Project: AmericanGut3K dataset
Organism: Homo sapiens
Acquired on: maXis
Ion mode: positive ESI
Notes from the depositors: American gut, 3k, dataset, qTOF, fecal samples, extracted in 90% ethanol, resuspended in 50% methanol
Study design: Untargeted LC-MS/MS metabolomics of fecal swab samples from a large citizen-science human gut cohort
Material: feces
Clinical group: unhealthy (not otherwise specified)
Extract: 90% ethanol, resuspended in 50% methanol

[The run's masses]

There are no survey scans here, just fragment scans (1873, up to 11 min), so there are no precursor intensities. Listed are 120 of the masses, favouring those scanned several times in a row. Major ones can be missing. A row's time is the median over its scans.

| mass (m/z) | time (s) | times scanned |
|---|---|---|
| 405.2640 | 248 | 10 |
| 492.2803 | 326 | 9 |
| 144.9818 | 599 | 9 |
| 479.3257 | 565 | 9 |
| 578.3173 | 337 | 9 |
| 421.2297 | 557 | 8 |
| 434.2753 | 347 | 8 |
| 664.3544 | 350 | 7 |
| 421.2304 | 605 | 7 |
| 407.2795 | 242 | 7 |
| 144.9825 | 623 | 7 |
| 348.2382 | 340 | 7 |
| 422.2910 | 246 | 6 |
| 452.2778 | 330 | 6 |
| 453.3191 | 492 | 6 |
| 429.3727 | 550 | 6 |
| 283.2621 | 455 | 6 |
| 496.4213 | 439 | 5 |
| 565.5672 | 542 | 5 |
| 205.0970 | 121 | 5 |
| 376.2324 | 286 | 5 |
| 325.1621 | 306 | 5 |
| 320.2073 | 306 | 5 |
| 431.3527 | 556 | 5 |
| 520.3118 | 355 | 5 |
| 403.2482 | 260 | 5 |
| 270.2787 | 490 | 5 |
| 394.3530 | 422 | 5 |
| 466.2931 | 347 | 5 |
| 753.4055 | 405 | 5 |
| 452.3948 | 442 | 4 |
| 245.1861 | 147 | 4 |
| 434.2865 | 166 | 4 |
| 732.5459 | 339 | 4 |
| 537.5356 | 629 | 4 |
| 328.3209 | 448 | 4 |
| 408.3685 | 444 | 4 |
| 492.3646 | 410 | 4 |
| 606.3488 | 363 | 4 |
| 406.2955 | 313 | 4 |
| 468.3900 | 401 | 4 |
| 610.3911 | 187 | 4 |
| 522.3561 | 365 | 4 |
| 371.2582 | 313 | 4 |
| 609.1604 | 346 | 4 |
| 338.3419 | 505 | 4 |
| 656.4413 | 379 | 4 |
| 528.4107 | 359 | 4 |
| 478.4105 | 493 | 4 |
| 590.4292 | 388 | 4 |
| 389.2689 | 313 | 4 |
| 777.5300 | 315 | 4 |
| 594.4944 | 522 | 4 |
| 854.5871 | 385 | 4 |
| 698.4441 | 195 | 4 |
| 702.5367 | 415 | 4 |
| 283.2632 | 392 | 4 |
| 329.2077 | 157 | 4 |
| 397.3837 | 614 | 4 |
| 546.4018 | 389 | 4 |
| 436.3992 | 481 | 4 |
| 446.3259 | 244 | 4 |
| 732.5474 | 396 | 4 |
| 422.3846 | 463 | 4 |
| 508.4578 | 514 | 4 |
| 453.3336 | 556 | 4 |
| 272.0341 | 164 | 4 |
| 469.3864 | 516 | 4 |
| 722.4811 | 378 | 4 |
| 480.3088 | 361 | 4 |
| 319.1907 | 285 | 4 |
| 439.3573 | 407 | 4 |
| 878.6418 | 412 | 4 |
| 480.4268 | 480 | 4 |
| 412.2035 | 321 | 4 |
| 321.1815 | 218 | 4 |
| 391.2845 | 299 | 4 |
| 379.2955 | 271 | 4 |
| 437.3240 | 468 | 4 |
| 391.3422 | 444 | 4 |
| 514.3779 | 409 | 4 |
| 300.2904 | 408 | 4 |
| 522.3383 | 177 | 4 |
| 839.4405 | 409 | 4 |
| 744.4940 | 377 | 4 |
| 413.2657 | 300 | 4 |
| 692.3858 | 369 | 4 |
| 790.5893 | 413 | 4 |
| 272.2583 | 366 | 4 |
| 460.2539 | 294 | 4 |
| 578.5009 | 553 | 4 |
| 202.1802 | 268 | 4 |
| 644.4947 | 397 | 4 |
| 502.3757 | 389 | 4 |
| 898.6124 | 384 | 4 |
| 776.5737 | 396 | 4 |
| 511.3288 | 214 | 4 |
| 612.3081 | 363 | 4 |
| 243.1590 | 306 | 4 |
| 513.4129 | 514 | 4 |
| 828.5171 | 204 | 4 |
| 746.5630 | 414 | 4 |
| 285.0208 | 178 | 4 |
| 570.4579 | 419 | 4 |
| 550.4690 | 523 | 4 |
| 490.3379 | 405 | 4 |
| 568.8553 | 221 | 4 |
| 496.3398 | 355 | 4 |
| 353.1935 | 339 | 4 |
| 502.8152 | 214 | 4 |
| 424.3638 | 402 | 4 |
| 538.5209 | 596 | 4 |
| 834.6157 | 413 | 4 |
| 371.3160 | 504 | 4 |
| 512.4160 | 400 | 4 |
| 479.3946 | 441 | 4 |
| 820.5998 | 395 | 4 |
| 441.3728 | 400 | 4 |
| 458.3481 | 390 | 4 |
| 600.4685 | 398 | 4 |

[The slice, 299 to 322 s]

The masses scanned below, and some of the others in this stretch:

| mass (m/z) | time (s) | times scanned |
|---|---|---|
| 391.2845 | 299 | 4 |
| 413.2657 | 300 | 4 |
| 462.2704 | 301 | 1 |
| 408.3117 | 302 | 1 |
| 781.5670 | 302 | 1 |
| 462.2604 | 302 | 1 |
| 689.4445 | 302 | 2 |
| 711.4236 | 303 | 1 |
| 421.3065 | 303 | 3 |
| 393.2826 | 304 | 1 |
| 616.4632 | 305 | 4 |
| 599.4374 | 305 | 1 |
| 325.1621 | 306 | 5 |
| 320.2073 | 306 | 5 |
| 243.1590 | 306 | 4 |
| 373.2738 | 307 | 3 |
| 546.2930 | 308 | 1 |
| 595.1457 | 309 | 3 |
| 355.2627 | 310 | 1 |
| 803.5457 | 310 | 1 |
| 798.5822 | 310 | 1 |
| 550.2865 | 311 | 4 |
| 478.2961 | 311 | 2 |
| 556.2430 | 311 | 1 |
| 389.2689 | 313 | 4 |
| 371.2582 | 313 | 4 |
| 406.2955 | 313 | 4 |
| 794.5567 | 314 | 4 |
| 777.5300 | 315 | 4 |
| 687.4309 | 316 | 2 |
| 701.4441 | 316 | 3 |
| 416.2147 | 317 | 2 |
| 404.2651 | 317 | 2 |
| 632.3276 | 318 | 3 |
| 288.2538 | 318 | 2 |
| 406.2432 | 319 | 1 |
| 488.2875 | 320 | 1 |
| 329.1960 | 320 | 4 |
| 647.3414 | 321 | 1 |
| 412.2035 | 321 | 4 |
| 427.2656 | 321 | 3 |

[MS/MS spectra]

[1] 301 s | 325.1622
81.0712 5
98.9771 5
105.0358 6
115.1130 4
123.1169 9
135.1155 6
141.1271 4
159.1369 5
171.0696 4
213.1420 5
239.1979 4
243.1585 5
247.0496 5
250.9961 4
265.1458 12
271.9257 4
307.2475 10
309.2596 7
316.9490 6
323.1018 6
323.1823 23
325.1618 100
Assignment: Ion formula probably C15H26NaO6+. This scan alone may not settle the call.

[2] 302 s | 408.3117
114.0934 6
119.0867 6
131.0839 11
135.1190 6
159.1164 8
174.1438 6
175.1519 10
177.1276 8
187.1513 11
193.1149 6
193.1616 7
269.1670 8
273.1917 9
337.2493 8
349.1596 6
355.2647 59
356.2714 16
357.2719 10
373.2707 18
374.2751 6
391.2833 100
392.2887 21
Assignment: Likely formula C24H38O4 ([M+NH4]+, ion C24H42NO4+).
Assigned peaks:
159.1164 C12H15+
177.1276 C12H17O+
355.2647 C24H35O2+
356.2714 C24H36O2+•
391.2833 C24H39O4+

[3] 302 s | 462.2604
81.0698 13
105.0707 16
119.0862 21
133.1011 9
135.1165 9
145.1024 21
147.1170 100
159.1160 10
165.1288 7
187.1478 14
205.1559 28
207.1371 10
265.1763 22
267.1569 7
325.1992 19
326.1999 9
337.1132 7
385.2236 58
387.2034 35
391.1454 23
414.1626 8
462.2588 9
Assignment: Ion formula probably C24H36N3O6+.
Ranked candidates:
Strophanthidin semicarbazide, CC12CCC3C(CCC4(O)CC(O)CCC34C=NNC(N)=O)C1(O)CCC2C1=CC(=O)OC1 as [M+H]+ (0.38)
C=C1CCC2C(C)(CO)C(O)CCC2(C)C1CC(C1=CCOC1=O)n1ccc(=O)[nH]c1=O as [M+NH4]+ (0.04)
something else (0.58)
Assigned peaks:
81.0698 C6H9+
105.0707 C8H9+
119.0862 C9H11+
135.1165 C10H15+
147.1170 C11H15+
159.1160 C12H15+
187.1478 C14H19+
265.1763 C11H25N2O5+
325.1992 C16H27N3O4+•
385.2236 C23H31NO4+•
387.2034 C22H29NO5+•
462.2588 precursor

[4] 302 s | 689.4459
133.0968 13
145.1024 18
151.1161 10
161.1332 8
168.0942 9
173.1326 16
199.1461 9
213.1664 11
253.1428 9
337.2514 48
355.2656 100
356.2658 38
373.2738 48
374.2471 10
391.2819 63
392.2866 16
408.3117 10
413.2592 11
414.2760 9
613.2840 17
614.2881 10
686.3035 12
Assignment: Low-mass fragments fit 173.1326 C13H17+, 161.1332 C12H17+.

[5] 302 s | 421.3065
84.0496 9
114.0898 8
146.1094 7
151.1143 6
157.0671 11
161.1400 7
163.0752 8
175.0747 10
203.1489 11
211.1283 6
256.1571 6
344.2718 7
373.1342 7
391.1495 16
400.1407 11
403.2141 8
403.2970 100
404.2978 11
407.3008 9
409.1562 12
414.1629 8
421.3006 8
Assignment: Ion formula probably C24H41N2O4+.
Ranked candidates for C24H37NO4 [M+NH4]+:
Edifolone, CC12CCC3C(CC=C4CC5(CCC43CCN)OCCO5)C1CCC21OCCO1 (0.22)
something else (0.78)
Assigned peaks:
163.0752 C10H11O2+
175.0747 C11H11O2+
403.2970 C24H39N2O3+

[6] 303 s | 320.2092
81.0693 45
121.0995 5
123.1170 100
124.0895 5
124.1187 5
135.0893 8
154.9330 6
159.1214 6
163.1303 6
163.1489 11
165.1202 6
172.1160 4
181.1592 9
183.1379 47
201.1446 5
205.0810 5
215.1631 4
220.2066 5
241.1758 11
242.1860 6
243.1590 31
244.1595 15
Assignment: Low-mass fragments fit 163.1489 C12H19+, 123.1170 C9H15+, 81.0693 C6H9+.

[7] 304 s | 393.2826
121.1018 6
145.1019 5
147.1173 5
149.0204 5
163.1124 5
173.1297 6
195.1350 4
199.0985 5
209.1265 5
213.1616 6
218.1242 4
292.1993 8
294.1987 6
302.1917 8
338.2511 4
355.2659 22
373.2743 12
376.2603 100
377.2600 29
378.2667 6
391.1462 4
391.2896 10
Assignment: Low-mass fragments fit 145.1019 C11H13+, 121.1018 C9H13+.

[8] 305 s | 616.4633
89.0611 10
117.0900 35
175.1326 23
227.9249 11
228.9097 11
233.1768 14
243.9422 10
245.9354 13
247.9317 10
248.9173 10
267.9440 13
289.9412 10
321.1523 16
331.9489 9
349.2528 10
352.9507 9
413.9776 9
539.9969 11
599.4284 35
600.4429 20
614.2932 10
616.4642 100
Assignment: Ion formula probably C30H66NO11+. This scan alone may not settle the call.

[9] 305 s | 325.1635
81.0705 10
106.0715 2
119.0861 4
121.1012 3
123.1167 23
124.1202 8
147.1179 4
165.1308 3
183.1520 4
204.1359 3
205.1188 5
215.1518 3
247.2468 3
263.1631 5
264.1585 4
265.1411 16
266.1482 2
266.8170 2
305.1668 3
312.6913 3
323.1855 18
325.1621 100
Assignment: Ion formula probably C15H26NaO6+. This scan alone may not settle the call.
Assigned peaks:
81.0705 C6H9+
119.0861 C9H11+
121.1012 C9H13+
123.1167 C9H15+
147.1179 C11H15+
263.1631 C14H24NaO3+
265.1411 C13H22NaO4+
325.1621 precursor

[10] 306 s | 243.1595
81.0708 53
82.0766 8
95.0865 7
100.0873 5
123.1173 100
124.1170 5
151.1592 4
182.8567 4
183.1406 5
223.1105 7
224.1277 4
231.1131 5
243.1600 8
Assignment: Likely formula C13H22O4 ([M+H]+, ion C13H23O4+). This scan alone may not settle the call.
Assigned peaks:
81.0708 C6H9+
95.0865 C7H11+
123.1173 C9H15+
243.1600 precursor

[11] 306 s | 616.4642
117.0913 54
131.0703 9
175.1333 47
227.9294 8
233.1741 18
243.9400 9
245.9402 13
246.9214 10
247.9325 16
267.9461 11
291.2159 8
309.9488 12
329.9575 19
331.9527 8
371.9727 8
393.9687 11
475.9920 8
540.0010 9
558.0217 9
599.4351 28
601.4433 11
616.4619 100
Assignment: [M+NH4]+ of C30H62O11; a weak lead is PPG (10), CC(O)COC(C)COC(C)COC(C)COC(C)COC(C)COC(C)COC(C)COC(C)COC(C)CO or something close to it.

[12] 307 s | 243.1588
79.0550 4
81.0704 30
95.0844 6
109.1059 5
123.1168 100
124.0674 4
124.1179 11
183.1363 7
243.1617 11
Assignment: Likely formula C13H22O4 ([M+H]+, ion C13H23O4+). This scan alone may not settle the call.
Assigned peaks:
79.0550 C6H7+
81.0704 C6H9+
123.1168 C9H15+
243.1617 precursor

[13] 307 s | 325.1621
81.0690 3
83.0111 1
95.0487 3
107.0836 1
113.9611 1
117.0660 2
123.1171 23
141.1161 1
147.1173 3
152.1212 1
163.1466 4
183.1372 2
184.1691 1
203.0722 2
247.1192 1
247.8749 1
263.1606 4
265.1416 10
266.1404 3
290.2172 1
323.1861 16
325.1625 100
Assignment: Ion formula probably C15H26NaO6+. This scan alone may not settle the call.
Assigned peaks:
81.0690 C6H9+
83.0111 C2H4NaO2+
95.0487 C6H7O+
123.1171 C9H15+
147.1173 C11H15+
183.1372 C11H19O2+
265.1416 C13H22NaO4+
325.1625 precursor

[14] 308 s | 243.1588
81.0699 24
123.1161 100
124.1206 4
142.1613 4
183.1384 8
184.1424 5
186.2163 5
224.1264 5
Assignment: Likely formula C13H22O4 ([M+H]+, ion C13H23O4+). This scan alone may not settle the call.
Assigned peaks:
81.0699 C6H9+
123.1161 C9H15+
183.1384 C11H19O2+

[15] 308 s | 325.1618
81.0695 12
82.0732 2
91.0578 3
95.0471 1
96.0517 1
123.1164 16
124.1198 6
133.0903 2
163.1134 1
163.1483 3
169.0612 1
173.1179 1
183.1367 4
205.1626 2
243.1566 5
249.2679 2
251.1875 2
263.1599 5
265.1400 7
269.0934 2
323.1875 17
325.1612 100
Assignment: Ion formula probably C15H26NaO6+. This scan alone may not settle the call.
Assigned peaks:
81.0695 C6H9+
95.0471 C4H8NaO+
123.1164 C9H15+
163.1483 C12H19+
173.1179 C9H17O3+
183.1367 C9H20NaO2+
243.1566 C11H24NaO4+
265.1400 C13H22NaO4+
325.1612 precursor

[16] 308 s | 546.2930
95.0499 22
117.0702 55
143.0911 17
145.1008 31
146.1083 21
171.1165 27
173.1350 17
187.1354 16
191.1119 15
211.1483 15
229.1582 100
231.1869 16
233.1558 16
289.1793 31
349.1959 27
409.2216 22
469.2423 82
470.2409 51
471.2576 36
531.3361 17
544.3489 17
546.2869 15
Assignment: Ranked ion formulas (unconfirmed): C30H39F3N3O3+ 0.15. Low-mass fragments fit 171.1165 C13H15+, 145.1008 C11H13+, 117.0702 C9H9+, 95.0499 C6H7O+.

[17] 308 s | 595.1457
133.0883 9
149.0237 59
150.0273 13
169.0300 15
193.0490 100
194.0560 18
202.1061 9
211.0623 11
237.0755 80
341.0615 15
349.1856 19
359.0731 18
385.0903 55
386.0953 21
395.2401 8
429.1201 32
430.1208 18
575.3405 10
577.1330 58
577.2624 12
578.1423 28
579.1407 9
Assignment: [M+H]+ of C30H26O13; best candidate, uncertain: O=C(O)c1ccc(C(=O)OCCOC(=O)c2ccc(C(=O)OCCOC(=O)c3ccc(C(=O)OCCO)cc3)cc2)cc1.
Ranked candidates for C30H26O13 [M+H]+:
O=C(O)c1ccc(C(=O)OCCOC(=O)c2ccc(C(=O)OCCOC(=O)c3ccc(C(=O)OCCO)cc3)cc2)cc1 (0.57)
something else (0.43)
Assigned peaks:
149.0237 C8H5O3+
193.0490 C10H9O4+
237.0755 C12H13O5+
385.0903 C20H17O8+
429.1201 C22H21O9+
430.1208 C29H18O4+•
577.1330 C30H25O12+
578.1423 C30H26O12+•

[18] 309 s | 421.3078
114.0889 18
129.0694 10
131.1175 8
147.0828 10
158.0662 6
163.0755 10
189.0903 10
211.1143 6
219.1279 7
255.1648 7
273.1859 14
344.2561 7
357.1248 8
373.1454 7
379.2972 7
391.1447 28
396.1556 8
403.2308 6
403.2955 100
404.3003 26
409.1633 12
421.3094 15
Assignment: Ion formula probably C27H42NaO2+. Another ion of the same compound would help confirm this.

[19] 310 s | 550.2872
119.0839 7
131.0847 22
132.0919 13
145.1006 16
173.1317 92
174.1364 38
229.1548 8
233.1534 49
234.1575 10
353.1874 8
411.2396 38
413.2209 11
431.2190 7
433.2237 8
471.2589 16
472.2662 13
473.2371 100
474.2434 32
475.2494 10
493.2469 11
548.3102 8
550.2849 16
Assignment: Ion formula probably C25H44NO12+. This scan alone may not settle the call.
Assigned peaks:
131.0847 C10H11+
145.1006 C11H13+
173.1317 C13H17+
233.1534 C15H21O2+
411.2396 C22H35O7+
413.2209 C24H31NO5+•
433.2237 C24H33O7+
471.2589 C24H39O9+
472.2662 C24H40O9+•
473.2371 C23H37O10+
550.2849 precursor

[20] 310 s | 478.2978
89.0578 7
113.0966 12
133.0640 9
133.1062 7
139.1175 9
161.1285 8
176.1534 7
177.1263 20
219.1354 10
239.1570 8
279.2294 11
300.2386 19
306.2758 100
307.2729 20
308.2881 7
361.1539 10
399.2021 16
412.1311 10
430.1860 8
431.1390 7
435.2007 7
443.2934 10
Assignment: Low-mass fragments fit 161.1285 C7H17N2O2+, 113.0966 C7H13O+.

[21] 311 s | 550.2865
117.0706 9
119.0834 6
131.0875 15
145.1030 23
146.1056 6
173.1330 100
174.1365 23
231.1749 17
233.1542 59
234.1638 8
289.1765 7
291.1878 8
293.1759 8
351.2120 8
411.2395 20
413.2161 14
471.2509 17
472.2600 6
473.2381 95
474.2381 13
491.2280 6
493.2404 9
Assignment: Ion formula probably C25H44NO12+. This scan alone may not settle the call.
Assigned peaks:
117.0706 C9H9+
173.1330 C13H17+
231.1749 C16H23O+
233.1542 C15H21O2+
293.1759 C17H25O4+
411.2395 C22H35O7+
413.2161 C21H33O8+
473.2381 C23H37O10+

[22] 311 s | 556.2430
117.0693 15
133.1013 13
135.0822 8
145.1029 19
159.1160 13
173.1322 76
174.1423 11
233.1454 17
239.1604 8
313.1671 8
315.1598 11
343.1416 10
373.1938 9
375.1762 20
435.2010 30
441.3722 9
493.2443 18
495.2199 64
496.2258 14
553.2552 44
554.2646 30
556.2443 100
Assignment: Low-mass fragments fit 173.1322 C13H17+, 117.0693 C9H9+.

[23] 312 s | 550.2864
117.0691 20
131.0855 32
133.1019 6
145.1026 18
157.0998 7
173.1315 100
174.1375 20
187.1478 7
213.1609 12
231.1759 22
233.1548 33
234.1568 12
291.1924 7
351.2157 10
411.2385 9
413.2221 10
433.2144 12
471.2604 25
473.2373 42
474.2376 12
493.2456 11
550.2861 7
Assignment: Ion formula probably C25H44NO12+. This scan alone may not settle the call.

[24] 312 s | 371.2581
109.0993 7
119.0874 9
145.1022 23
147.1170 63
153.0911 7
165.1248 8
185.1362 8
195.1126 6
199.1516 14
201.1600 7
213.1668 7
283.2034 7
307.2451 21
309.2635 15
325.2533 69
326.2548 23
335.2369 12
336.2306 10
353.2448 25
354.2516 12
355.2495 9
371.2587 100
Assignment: The ion is C24H35O3+. This scan alone may not settle the call.

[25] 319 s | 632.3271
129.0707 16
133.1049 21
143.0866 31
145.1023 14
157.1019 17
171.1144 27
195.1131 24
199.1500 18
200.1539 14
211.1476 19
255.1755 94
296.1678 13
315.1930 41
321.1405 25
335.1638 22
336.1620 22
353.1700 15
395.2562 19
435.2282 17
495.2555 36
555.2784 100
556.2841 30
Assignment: Ion formula probably C30H50NO13+. This scan alone may not settle the call.

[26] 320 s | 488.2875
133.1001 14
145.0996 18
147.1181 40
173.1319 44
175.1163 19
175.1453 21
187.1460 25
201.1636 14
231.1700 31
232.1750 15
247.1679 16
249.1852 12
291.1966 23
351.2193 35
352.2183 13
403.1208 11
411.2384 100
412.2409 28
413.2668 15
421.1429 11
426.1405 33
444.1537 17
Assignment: Ion formula probably C24H42NO9+. This scan alone may not settle the call.

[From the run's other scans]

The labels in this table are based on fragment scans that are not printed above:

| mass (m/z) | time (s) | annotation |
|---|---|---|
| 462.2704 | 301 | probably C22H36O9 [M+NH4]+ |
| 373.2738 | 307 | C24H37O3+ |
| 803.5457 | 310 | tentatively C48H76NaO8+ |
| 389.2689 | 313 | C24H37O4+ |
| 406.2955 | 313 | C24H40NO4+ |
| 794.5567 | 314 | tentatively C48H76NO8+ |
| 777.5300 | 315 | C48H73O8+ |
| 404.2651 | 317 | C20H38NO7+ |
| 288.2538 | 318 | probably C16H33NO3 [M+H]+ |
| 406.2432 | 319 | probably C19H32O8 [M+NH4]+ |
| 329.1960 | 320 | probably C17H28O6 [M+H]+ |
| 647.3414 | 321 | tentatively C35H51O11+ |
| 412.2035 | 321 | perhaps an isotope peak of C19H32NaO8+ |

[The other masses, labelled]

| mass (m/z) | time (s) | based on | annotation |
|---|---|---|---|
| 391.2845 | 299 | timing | probably [M+H]+ of the molecule that gives 408.3117 (C24H38O4) |
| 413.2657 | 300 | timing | probably [M+Na]+ of the molecule that gives 408.3117 (C24H38O4) |
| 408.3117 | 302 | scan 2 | probably C24H38O4 [M+NH4]+ |
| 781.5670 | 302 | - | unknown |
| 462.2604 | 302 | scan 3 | tentatively C24H36N3O6+ |
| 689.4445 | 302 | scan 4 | unknown |
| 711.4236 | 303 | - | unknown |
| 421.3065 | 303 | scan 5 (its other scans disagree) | tentatively C24H41N2O4+ |
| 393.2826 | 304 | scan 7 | unknown |
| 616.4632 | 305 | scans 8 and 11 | tentatively PPG (10) or an isomer, C30H62O11 [M+NH4]+, usually a lab contaminant |
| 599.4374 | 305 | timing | probably [M+H]+ of the molecule that gives 616.4632 (tentatively PPG (10) or an isomer), usually a lab contaminant |
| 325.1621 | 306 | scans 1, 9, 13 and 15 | tentatively C15H26NaO6+ |
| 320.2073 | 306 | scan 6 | unknown |
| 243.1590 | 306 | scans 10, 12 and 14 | probably C13H22O4 [M+H]+ |
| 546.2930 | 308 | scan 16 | unknown |
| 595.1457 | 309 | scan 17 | tentatively O=C(O)c1ccc(C(=O)OCCOC(=O)c2ccc(C(=O)OCCOC(=O)c3ccc(C(=O)OCCO)cc3)cc2)cc1, C30H26O13 [M+H]+, usually a lab contaminant |
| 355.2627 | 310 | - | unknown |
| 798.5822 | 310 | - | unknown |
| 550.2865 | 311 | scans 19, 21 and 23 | tentatively C25H44NO12+ |
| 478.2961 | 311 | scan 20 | unknown |
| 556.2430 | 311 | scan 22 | unknown |
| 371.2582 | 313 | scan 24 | probably C24H35O3+ |
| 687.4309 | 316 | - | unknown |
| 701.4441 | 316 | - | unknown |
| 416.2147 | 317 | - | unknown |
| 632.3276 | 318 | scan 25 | tentatively C30H50NO13+ |
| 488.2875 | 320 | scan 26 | tentatively C24H42NO9+ |
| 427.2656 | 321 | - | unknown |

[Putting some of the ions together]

- At 302 s, 3 masses probably come from one molecule, C24H38O4: 408.3117 [M+NH4]+, 391.2845 [M+H]+ and 413.2657 [M+Na]+.
- At 305 s, 2 masses probably come from one molecule, tentatively PPG (10) or an isomer (C30H62O11), usually a lab contaminant: 616.4632 [M+NH4]+ and 599.4374 [M+H]+.